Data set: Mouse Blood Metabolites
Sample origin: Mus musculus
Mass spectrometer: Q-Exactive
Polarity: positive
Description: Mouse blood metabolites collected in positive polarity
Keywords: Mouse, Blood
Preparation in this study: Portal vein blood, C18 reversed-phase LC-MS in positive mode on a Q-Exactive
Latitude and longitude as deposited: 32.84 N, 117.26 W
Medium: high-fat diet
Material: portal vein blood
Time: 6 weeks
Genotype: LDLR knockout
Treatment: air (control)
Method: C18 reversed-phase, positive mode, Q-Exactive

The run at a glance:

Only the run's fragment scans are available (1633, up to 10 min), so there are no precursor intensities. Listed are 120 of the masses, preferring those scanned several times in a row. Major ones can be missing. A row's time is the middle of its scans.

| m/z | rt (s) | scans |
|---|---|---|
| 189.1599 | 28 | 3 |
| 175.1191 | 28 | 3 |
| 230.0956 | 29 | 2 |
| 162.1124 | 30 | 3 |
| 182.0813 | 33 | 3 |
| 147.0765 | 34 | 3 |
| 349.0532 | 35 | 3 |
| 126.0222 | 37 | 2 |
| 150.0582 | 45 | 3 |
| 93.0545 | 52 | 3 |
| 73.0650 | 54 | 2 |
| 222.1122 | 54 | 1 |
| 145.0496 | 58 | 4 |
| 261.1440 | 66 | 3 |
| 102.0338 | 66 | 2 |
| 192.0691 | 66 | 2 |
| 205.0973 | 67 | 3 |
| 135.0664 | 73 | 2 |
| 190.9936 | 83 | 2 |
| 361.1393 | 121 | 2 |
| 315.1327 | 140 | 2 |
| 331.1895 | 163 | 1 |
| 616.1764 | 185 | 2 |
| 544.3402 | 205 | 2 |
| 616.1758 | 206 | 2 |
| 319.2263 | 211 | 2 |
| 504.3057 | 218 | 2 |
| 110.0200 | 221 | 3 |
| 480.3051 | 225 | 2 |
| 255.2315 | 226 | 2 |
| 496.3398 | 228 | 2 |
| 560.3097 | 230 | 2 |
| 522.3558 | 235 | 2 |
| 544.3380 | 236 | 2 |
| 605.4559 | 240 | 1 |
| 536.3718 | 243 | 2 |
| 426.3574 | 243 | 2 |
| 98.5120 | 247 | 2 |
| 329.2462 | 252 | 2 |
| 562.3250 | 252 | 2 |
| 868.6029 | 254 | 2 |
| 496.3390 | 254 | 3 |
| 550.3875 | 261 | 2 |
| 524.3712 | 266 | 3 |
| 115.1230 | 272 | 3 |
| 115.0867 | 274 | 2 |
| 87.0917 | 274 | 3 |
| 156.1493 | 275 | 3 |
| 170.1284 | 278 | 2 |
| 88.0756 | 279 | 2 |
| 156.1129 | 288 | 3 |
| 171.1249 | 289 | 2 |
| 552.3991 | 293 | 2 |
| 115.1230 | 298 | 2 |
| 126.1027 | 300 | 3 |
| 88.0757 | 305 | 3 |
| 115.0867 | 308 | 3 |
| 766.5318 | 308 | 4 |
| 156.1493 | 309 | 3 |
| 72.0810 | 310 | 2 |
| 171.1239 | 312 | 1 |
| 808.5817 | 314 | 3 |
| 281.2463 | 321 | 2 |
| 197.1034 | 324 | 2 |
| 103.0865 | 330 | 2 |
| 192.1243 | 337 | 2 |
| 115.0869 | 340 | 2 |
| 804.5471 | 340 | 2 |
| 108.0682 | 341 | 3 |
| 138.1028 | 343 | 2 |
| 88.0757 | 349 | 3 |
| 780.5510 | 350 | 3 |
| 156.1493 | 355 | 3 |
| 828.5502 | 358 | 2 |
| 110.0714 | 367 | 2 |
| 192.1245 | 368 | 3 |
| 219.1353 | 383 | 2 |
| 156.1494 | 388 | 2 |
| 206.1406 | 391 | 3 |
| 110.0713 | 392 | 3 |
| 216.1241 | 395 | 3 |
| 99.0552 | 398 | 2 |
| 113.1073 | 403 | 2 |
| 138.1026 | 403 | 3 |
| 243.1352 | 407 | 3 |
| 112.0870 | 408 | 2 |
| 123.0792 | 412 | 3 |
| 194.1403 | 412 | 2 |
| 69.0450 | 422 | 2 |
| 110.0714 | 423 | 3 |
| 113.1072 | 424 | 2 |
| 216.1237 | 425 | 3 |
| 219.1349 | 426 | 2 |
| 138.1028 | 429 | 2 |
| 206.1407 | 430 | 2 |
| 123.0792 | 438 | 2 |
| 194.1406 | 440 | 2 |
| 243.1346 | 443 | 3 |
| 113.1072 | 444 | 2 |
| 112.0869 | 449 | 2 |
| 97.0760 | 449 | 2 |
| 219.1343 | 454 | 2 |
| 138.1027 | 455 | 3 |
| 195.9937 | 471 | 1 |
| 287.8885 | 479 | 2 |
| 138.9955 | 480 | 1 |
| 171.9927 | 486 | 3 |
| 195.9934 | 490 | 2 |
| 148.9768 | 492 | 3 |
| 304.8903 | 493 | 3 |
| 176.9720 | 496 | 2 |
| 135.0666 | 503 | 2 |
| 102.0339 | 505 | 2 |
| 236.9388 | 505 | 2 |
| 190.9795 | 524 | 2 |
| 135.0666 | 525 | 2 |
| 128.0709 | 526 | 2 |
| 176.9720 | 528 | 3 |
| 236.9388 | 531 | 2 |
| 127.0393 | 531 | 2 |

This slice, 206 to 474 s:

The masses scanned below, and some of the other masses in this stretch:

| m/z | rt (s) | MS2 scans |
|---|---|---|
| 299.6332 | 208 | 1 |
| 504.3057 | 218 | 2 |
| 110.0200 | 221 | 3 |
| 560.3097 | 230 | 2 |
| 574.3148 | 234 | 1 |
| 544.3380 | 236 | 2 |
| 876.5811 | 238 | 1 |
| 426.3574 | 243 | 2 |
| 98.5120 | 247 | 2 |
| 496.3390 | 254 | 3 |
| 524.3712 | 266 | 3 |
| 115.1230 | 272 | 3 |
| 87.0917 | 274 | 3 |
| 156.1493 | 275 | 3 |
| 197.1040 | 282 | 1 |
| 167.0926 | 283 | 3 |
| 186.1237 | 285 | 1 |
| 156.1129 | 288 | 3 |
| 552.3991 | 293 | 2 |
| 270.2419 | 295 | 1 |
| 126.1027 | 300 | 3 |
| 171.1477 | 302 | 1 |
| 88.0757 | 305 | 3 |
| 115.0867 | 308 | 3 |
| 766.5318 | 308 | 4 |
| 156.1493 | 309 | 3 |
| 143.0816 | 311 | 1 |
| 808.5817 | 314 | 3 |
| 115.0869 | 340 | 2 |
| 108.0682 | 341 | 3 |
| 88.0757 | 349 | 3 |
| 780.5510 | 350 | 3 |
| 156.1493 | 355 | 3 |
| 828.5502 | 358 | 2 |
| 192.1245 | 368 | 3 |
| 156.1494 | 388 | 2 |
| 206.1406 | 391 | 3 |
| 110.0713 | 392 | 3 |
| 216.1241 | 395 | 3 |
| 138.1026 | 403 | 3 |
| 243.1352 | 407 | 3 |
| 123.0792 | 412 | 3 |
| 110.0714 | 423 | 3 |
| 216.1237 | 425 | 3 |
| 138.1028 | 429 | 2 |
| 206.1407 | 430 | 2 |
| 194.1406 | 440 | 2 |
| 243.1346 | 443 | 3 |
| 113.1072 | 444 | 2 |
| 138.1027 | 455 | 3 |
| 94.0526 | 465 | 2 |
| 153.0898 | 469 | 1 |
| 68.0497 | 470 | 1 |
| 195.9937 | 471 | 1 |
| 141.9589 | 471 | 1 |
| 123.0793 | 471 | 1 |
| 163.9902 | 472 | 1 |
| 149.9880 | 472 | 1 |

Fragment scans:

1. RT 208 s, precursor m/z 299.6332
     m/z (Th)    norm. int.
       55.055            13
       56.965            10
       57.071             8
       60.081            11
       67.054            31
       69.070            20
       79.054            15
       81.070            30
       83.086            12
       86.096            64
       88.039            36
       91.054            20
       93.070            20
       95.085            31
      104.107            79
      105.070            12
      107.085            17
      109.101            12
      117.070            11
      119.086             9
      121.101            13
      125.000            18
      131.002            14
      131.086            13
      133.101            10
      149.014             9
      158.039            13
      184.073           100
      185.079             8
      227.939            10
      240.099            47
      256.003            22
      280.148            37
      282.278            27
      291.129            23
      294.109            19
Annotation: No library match. Formula: undetermined. Fragments with one fitting formula: 95.085 C7H11+, 93.070 C7H9+, 91.054 C7H7+, 88.039 C3H6NO2+, 86.096 C5H12N+, 83.086 C6H11+, 81.070 C6H9+, 79.054 C6H7+, 69.070 C5H9+, 67.054 C5H7+, 60.081 C3H10N+, 57.071 C4H9+, 55.055 C4H7+. Often a marker: 91.054 (benzyl or tropylium); isomers are possible.

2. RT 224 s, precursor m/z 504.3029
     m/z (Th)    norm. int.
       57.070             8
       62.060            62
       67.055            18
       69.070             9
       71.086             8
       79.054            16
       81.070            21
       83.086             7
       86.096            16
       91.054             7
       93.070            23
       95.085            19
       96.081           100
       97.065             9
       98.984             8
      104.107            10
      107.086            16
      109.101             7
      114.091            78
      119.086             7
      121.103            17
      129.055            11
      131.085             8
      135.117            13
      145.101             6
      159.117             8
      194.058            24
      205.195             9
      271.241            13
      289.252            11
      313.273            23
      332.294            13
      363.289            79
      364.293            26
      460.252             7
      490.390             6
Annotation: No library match. Formula: undetermined. Fragments with one fitting formula: 159.117 C12H15+, 145.101 C11H13+, 135.117 C10H15+, 131.085 C10H11+, 119.086 C9H11+, 109.101 C8H13+, 107.086 C8H11+, 104.107 C5H14NO+, 96.081 C6H10N+, 95.085 C7H11+, 93.070 C7H9+, 91.054 C7H7+, 86.096 C5H12N+, 83.086 C6H11+, 81.070 C6H9+, 79.054 C6H7+, 71.086 C5H11+, 69.070 C5H9+, 67.055 C5H7+, 62.060 C2H8NO+, 57.070 C4H9+. Often a marker: 86.096 (leucine or isoleucine immonium); isomers are possible.

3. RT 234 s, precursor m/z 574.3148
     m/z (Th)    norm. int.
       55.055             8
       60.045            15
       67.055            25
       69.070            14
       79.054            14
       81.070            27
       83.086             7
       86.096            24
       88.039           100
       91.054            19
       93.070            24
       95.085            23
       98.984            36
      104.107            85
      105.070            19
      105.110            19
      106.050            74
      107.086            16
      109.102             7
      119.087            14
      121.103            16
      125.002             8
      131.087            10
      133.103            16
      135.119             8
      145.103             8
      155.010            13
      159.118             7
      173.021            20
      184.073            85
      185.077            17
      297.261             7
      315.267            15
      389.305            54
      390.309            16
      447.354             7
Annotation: Probably LPS 22:4, C28H48NO9P, as [M+H]+.
Peak formulas, by exact mass: 389.305 = C25H41O3+ (C3H8NO6P lost); 315.267 = C22H35O+; 184.073 = C5H15NO4P+; 173.021 = C3H10O6P+; 155.010 = C3H8O5P+; 109.102 = C8H13+; 107.086 = C8H11+; 106.050 = C3H8NO3+; 105.070 = C8H9+; 104.107 = C5H14NO+; 98.984 = H4O4P+; 95.085 = C7H11+; 93.070 = C7H9+; 91.054 = C7H7+; 88.039 = C3H6NO2+; 86.096 = C5H12N+; 83.086 = C6H11+; 81.070 = C6H9+; 79.054 = C6H7+; 69.070 = C5H9+; 67.055 = C5H7+; 60.045 = C2H6NO+; 55.055 = C4H7+

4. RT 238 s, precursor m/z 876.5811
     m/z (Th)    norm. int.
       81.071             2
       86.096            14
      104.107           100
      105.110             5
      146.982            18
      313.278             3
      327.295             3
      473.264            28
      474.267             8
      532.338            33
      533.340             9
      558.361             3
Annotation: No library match. Formula: undetermined. Fragments with one fitting formula: 104.107 C5H14NO+, 86.096 C5H12N+. Often a marker: 104.107 (choline); isomers are possible.

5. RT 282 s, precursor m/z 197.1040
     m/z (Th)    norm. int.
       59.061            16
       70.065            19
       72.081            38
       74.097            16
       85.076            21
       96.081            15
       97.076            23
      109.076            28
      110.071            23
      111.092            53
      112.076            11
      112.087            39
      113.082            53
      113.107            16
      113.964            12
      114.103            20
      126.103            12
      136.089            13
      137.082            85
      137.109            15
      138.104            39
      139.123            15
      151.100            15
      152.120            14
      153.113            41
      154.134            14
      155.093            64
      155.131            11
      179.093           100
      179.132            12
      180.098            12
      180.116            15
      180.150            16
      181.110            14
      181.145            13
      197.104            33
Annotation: C8H13N4O2+; most likely C8H12N4O2 as [M+H]+. No structure assigned.
Peak formulas, by exact mass: 197.104 = C8H13N4O2+ (precursor); 179.093 = C8H11N4O+ (H2O lost); 155.093 = C6H11N4O+ (C2H2O lost); 153.113 = C7H13N4+ (CO2 lost); 137.082 = C6H9N4+ (C2H4O2 lost); 126.103 = C6H12N3+ (C2HNO2 lost); 114.103 = C5H12N3+ (C3HNO2 lost); 113.107 = C6H13N2+ (C2N2O2 lost); 113.082 = C4H9N4+ (C4H4O2 lost); 112.087 = C5H10N3+ (C3H3NO2 lost); 112.076 = C6H10NO+ (C2H3N3O lost); 111.092 = C6H11N2+ (C2H2N2O2 lost); 110.071 = C5H8N3+ (C3H5NO2 lost); 109.076 = C6H9N2+ (C2H4N2O2 lost); 97.076 = C5H9N2+ (C3H4N2O2 lost); 96.081 = C6H10N+ (C2H3N3O2 lost); 85.076 = C4H9N2+ (C4H4N2O2 lost); 72.081 = C4H10N+ (C4H3N3O2 lost); 70.065 = C4H8N+ (C4H5N3O2 lost); 59.061 = C2H7N2+ (C6H6N2O2 lost)

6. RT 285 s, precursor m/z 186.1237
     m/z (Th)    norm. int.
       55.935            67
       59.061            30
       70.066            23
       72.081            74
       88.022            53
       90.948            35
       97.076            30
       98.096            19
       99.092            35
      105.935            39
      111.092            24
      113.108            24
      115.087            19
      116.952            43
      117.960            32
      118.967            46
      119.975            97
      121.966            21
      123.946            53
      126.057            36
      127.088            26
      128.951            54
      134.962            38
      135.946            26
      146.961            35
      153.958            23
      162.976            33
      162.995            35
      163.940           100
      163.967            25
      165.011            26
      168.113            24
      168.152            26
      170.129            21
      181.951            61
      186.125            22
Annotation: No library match. Formula: undetermined. Losses from the precursor: H2O to 168.113, C2H5NO2 to 111.092. Fragments with one fitting formula: 115.087 C5H11N2O+, 113.108 C6H13N2+, 111.092 C6H11N2+, 99.092 C5H11N2+, 98.096 C6H12N+, 97.076 C5H9N2+, 72.081 C4H10N+, 70.066 C4H8N+, 59.061 C2H7N2+. Often a marker: 70.066 (proline immonium); isomers are possible.

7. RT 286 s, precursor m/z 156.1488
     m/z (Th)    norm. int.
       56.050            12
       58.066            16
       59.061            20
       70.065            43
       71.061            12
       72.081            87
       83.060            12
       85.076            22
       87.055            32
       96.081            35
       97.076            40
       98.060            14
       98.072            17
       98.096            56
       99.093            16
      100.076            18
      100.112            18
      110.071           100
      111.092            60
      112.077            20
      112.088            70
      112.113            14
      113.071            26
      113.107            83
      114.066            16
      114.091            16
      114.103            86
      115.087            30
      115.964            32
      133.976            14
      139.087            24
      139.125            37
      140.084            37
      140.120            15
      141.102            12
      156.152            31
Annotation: Ion formula probably C8H18N3+.
Peak formulas, by exact mass: 114.103 = C5H12N3+ (C3H6 lost); 113.107 = C6H13N2+ (C2H5N lost); 112.088 = C5H10N3+ (C3H8 lost); 111.092 = C6H11N2+ (C2H7N lost); 100.112 = C6H14N+ (C2H4N2 lost); 99.093 = C5H11N2+ (C3H7N lost); 98.096 = C6H12N+ (C2H6N2 lost); 98.072 = C4H8N3+ (C4H10 lost); 97.076 = C5H9N2+ (C3H9N lost); 96.081 = C6H10N+ (C2H8N2 lost); 85.076 = C4H9N2+ (C4H9N lost); 83.060 = C4H7N2+ (C4H11N lost); 72.081 = C4H10N+ (C4H8N2 lost); 71.061 = C3H7N2+ (C5H11N lost); 70.065 = C4H8N+ (C4H10N2 lost); 59.061 = C2H7N2+ (C6H11N lost); 58.066 = C3H8N+ (C5H10N2 lost); 56.050 = C3H6N+ (C5H12N2 lost)

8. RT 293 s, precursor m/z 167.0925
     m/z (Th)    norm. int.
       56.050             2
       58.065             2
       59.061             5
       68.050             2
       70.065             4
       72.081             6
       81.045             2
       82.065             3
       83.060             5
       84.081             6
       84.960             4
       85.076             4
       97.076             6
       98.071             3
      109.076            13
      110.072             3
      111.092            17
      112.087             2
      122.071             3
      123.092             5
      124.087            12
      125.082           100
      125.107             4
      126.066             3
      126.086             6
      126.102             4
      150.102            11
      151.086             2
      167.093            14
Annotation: C7H11N4O+; most likely C7H10N4O as [M+H]+. No structure assigned. Likely class: Organonitrogen compounds.
Candidates for C7H10N4O [M+H]+, with the chance of each: CC(=O)Nc1nc(C)nc(C)n1 (in silico), p=0.09; CC(=O)Nc1nnc(C)c(C)n1 (in silico), p=0.05; N-(4-amino-2-methylpyrimidin-5-yl)acetamide, CC(=O)Nc1cnc(C)nc1N, p=0.04; not listed, p=0.82
Peak formulas, by exact mass: 167.093 = C7H11N4O+ (precursor); 125.082 = C5H9N4+ (C2H2O lost); 124.087 = C6H10N3+ (HNCO lost); 111.092 = C6H11N2+ (CN2O lost); 109.076 = C6H9N2+ (CH2N2O lost); 97.076 = C5H9N2+ (C2H2N2O lost); 85.076 = C4H9N2+ (C3H2N2O lost); 84.081 = C5H10N+ (C2HN3O lost); 83.060 = C4H7N2+ (C3H4N2O lost); 72.081 = C4H10N+ (C3HN3O lost); 70.065 = C4H8N+ (C3H3N3O lost); 59.061 = C2H7N2+ (C5H4N2O lost)

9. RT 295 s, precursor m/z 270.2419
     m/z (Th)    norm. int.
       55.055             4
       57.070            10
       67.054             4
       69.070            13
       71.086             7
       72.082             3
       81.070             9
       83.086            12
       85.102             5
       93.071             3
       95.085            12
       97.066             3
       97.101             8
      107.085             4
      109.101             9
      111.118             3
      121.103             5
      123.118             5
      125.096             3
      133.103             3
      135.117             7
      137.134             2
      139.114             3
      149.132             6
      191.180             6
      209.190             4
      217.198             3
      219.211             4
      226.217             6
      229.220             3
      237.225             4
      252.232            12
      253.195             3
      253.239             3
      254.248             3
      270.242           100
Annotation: Ion formula C16H32NO2+; adduct and structure open.
Peak formulas, by exact mass: 270.242 = C16H32NO2+ (precursor); 252.232 = C16H30NO+ (H2O lost); 226.217 = C14H28NO+ (C2H4O lost); 209.190 = C14H25O+ (C2H7NO lost); 191.180 = C14H23+; 135.117 = C10H15+; 125.096 = C8H13O+ (C8H19NO lost); 109.101 = C8H13+ (C8H19NO2 lost); 107.085 = C8H11+; 97.101 = C7H13+ (C9H19NO2 lost); 97.066 = C6H9O+ (C10H23NO lost); 95.085 = C7H11+ (C9H21NO2 lost); 93.071 = C7H9+; 85.102 = C6H13+ (C10H19NO2 lost); 83.086 = C6H11+ (C10H21NO2 lost); 81.070 = C6H9+ (C10H23NO2 lost); 71.086 = C5H11+ (C11H21NO2 lost); 69.070 = C5H9+; 67.054 = C5H7+; 57.070 = C4H9+; 55.055 = C4H7+

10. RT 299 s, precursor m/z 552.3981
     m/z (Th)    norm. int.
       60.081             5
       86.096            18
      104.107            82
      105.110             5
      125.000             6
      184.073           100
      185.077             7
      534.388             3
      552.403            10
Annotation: C28H59NO7P+; most likely C28H58NO7P as [M+H]+. No structure assigned.
Peak formulas, by exact mass: 552.403 = C28H59NO7P+ (precursor); 184.073 = C5H15NO4P+; 125.000 = C2H6O4P+; 104.107 = C5H14NO+; 86.096 = C5H12N+; 60.081 = C3H10N+

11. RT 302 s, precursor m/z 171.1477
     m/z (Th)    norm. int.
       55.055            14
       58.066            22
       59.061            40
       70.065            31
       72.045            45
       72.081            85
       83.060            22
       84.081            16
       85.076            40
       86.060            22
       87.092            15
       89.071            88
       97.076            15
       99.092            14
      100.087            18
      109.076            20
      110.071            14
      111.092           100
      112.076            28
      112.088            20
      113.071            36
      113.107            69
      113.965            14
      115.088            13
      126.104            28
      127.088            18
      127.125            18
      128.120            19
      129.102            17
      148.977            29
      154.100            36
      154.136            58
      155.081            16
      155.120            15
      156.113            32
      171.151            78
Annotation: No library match. Formula: undetermined. Fragments with one fitting formula: 113.107 C6H13N2+, 113.071 C5H9N2O+, 111.092 C6H11N2+, 99.092 C5H11N2+, 97.076 C5H9N2+, 89.071 C3H9N2O+, 87.092 C4H11N2+, 86.060 C4H8NO+, 85.076 C4H9N2+, 84.081 C5H10N+, 83.060 C4H7N2+, 72.081 C4H10N+, 72.045 C3H6NO+, 70.065 C4H8N+, 59.061 C2H7N2+, 58.066 C3H8N+, 55.055 C4H7+. Often a marker: 84.081 (lysine or pipecolate immonium), 70.065 (proline immonium); isomers are possible.

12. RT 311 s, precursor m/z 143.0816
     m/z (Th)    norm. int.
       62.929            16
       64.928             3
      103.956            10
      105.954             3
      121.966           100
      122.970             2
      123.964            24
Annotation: Ion formula probably C6H11N2O2+. Much of the strong signal is not assigned to this ion.

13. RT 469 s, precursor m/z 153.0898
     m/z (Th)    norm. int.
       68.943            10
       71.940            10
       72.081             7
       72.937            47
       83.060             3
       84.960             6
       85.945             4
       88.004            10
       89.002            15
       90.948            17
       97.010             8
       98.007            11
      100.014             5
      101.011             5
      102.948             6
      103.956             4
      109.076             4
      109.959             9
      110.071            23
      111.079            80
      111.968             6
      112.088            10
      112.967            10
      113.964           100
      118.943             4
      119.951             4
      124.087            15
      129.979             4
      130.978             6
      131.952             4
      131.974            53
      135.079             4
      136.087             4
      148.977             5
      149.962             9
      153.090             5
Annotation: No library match. Formula: undetermined. Losses from the precursor: C2H2O to 111.079. Fragments with one fitting formula: 72.081 C4H10N+.

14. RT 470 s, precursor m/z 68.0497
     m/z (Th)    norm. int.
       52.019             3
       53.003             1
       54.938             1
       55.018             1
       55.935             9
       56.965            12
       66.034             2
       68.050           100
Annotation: Ion formula C4H6N+; adduct and structure open. A better scan would help confirm this.

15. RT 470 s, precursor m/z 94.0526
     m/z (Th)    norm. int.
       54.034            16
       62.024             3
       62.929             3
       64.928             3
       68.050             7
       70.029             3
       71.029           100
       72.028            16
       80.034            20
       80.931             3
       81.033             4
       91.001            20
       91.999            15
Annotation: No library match. Formula: undetermined. Fragments with one fitting formula: 54.034 C3H4N+.

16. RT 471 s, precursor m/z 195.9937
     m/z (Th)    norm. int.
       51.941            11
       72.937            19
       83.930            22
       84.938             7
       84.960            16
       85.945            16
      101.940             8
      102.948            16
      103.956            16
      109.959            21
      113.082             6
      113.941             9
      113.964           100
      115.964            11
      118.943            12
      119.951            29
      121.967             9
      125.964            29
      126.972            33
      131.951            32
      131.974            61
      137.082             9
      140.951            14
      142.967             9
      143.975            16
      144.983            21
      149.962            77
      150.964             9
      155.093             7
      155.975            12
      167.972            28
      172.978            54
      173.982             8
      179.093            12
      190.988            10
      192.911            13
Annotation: Reads as inorganic or metal-containing ion.

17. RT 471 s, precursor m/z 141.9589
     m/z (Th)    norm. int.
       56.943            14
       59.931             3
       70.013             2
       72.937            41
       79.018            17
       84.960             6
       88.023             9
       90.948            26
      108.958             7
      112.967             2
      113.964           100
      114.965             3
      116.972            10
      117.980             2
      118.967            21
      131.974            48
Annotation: Reads as inorganic or metal-containing ion.

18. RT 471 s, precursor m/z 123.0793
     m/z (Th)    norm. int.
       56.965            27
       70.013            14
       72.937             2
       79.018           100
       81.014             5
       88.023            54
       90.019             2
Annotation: C8H11O+; most likely C8H10O as [M+H]+. No structure assigned.
Candidates for C8H10O [M+H]+, with the chance of each: 4-Methylbenzyl alcohol, Cc1ccc(CO)cc1, p=0.08; Benzyl methyl ether, COCc1ccccc1, p=0.06; 7-methylidenebicyclo[2.2.1]heptan-2-one, C=C1C2CCC1C(=O)C2, p=0.05; 2-methoxybicyclo[2.2.1]hepta-2,5-diene, COC1=CC2C=CC1C2, p=0.04; not listed, p=0.77
Peak formulas, by exact mass: 79.018 = C5H3O+ (C3H8 lost)

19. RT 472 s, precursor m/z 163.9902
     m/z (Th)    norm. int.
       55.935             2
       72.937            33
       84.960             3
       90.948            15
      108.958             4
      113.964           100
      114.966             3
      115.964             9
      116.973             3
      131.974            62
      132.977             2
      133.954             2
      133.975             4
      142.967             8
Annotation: Reads as inorganic or metal-containing ion.

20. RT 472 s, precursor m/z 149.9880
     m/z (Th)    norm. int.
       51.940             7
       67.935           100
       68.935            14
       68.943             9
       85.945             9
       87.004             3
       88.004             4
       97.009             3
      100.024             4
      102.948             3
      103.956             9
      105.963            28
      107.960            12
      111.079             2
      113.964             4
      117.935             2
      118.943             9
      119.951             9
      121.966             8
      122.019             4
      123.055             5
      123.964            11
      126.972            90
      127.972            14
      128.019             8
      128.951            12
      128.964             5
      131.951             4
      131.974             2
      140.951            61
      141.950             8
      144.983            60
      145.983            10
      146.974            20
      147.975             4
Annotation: Reads as inorganic or metal-containing ion.

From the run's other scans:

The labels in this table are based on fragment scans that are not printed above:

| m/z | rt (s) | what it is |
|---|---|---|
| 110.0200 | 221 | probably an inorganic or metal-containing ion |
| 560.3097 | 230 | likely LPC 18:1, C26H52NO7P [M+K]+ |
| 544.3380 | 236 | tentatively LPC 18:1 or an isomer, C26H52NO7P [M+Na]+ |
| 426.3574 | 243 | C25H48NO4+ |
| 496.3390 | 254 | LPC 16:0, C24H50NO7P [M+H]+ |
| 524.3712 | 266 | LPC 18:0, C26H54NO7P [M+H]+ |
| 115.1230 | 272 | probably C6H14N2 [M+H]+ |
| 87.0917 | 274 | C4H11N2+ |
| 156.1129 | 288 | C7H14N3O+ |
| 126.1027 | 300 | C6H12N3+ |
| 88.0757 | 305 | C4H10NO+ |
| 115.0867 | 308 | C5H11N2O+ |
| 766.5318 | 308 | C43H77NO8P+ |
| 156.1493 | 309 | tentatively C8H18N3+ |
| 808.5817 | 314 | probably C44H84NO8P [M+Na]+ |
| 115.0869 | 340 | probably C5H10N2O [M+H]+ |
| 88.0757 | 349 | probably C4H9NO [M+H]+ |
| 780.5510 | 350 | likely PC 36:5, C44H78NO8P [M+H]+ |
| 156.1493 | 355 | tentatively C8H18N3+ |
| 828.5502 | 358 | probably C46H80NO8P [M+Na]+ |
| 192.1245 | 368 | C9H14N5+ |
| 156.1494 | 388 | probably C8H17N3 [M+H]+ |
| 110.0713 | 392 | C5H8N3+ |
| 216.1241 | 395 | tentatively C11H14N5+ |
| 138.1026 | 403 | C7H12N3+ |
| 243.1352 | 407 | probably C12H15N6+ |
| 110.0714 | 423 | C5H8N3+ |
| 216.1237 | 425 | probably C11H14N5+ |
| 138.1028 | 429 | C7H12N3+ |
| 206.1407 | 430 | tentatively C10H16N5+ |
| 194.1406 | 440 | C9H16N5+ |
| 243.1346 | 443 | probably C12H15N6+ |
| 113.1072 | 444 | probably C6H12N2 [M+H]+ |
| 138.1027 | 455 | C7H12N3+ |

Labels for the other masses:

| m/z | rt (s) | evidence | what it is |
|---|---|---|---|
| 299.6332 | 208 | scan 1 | unknown |
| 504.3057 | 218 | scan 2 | unknown |
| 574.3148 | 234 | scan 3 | likely LPS 22:4, C28H48NO9P [M+H]+ |
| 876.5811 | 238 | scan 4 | unknown |
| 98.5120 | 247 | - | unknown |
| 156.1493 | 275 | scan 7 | tentatively C8H18N3+ |
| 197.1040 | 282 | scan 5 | probably C8H12N4O2 [M+H]+ |
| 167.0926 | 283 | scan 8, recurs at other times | probably C7H10N4O [M+H]+ (perhaps background, or a peak's tail) |
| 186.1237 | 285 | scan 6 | unknown |
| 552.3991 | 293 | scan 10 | probably C28H58NO7P [M+H]+ |
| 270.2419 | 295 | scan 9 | C16H32NO2+ |
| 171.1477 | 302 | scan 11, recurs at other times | unknown (perhaps background, or a peak's tail) |
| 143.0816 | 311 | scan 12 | tentatively C6H11N2O2+ (the spectrum may be mixed) |
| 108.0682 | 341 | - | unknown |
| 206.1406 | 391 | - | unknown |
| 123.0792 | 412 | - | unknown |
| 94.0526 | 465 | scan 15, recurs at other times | unknown (perhaps background, or a peak's tail) |
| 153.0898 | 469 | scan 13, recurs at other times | unknown (perhaps background, or a peak's tail) |
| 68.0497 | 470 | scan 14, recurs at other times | probably C4H6N+ (perhaps background, or a peak's tail) |
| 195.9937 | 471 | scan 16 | probably an inorganic or metal-containing ion |
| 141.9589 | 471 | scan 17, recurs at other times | probably an inorganic or metal-containing ion (perhaps background, or a peak's tail) |
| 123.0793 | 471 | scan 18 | probably C8H10O [M+H]+ |
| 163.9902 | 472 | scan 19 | probably an inorganic or metal-containing ion |
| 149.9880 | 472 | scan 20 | probably an inorganic or metal-containing ion |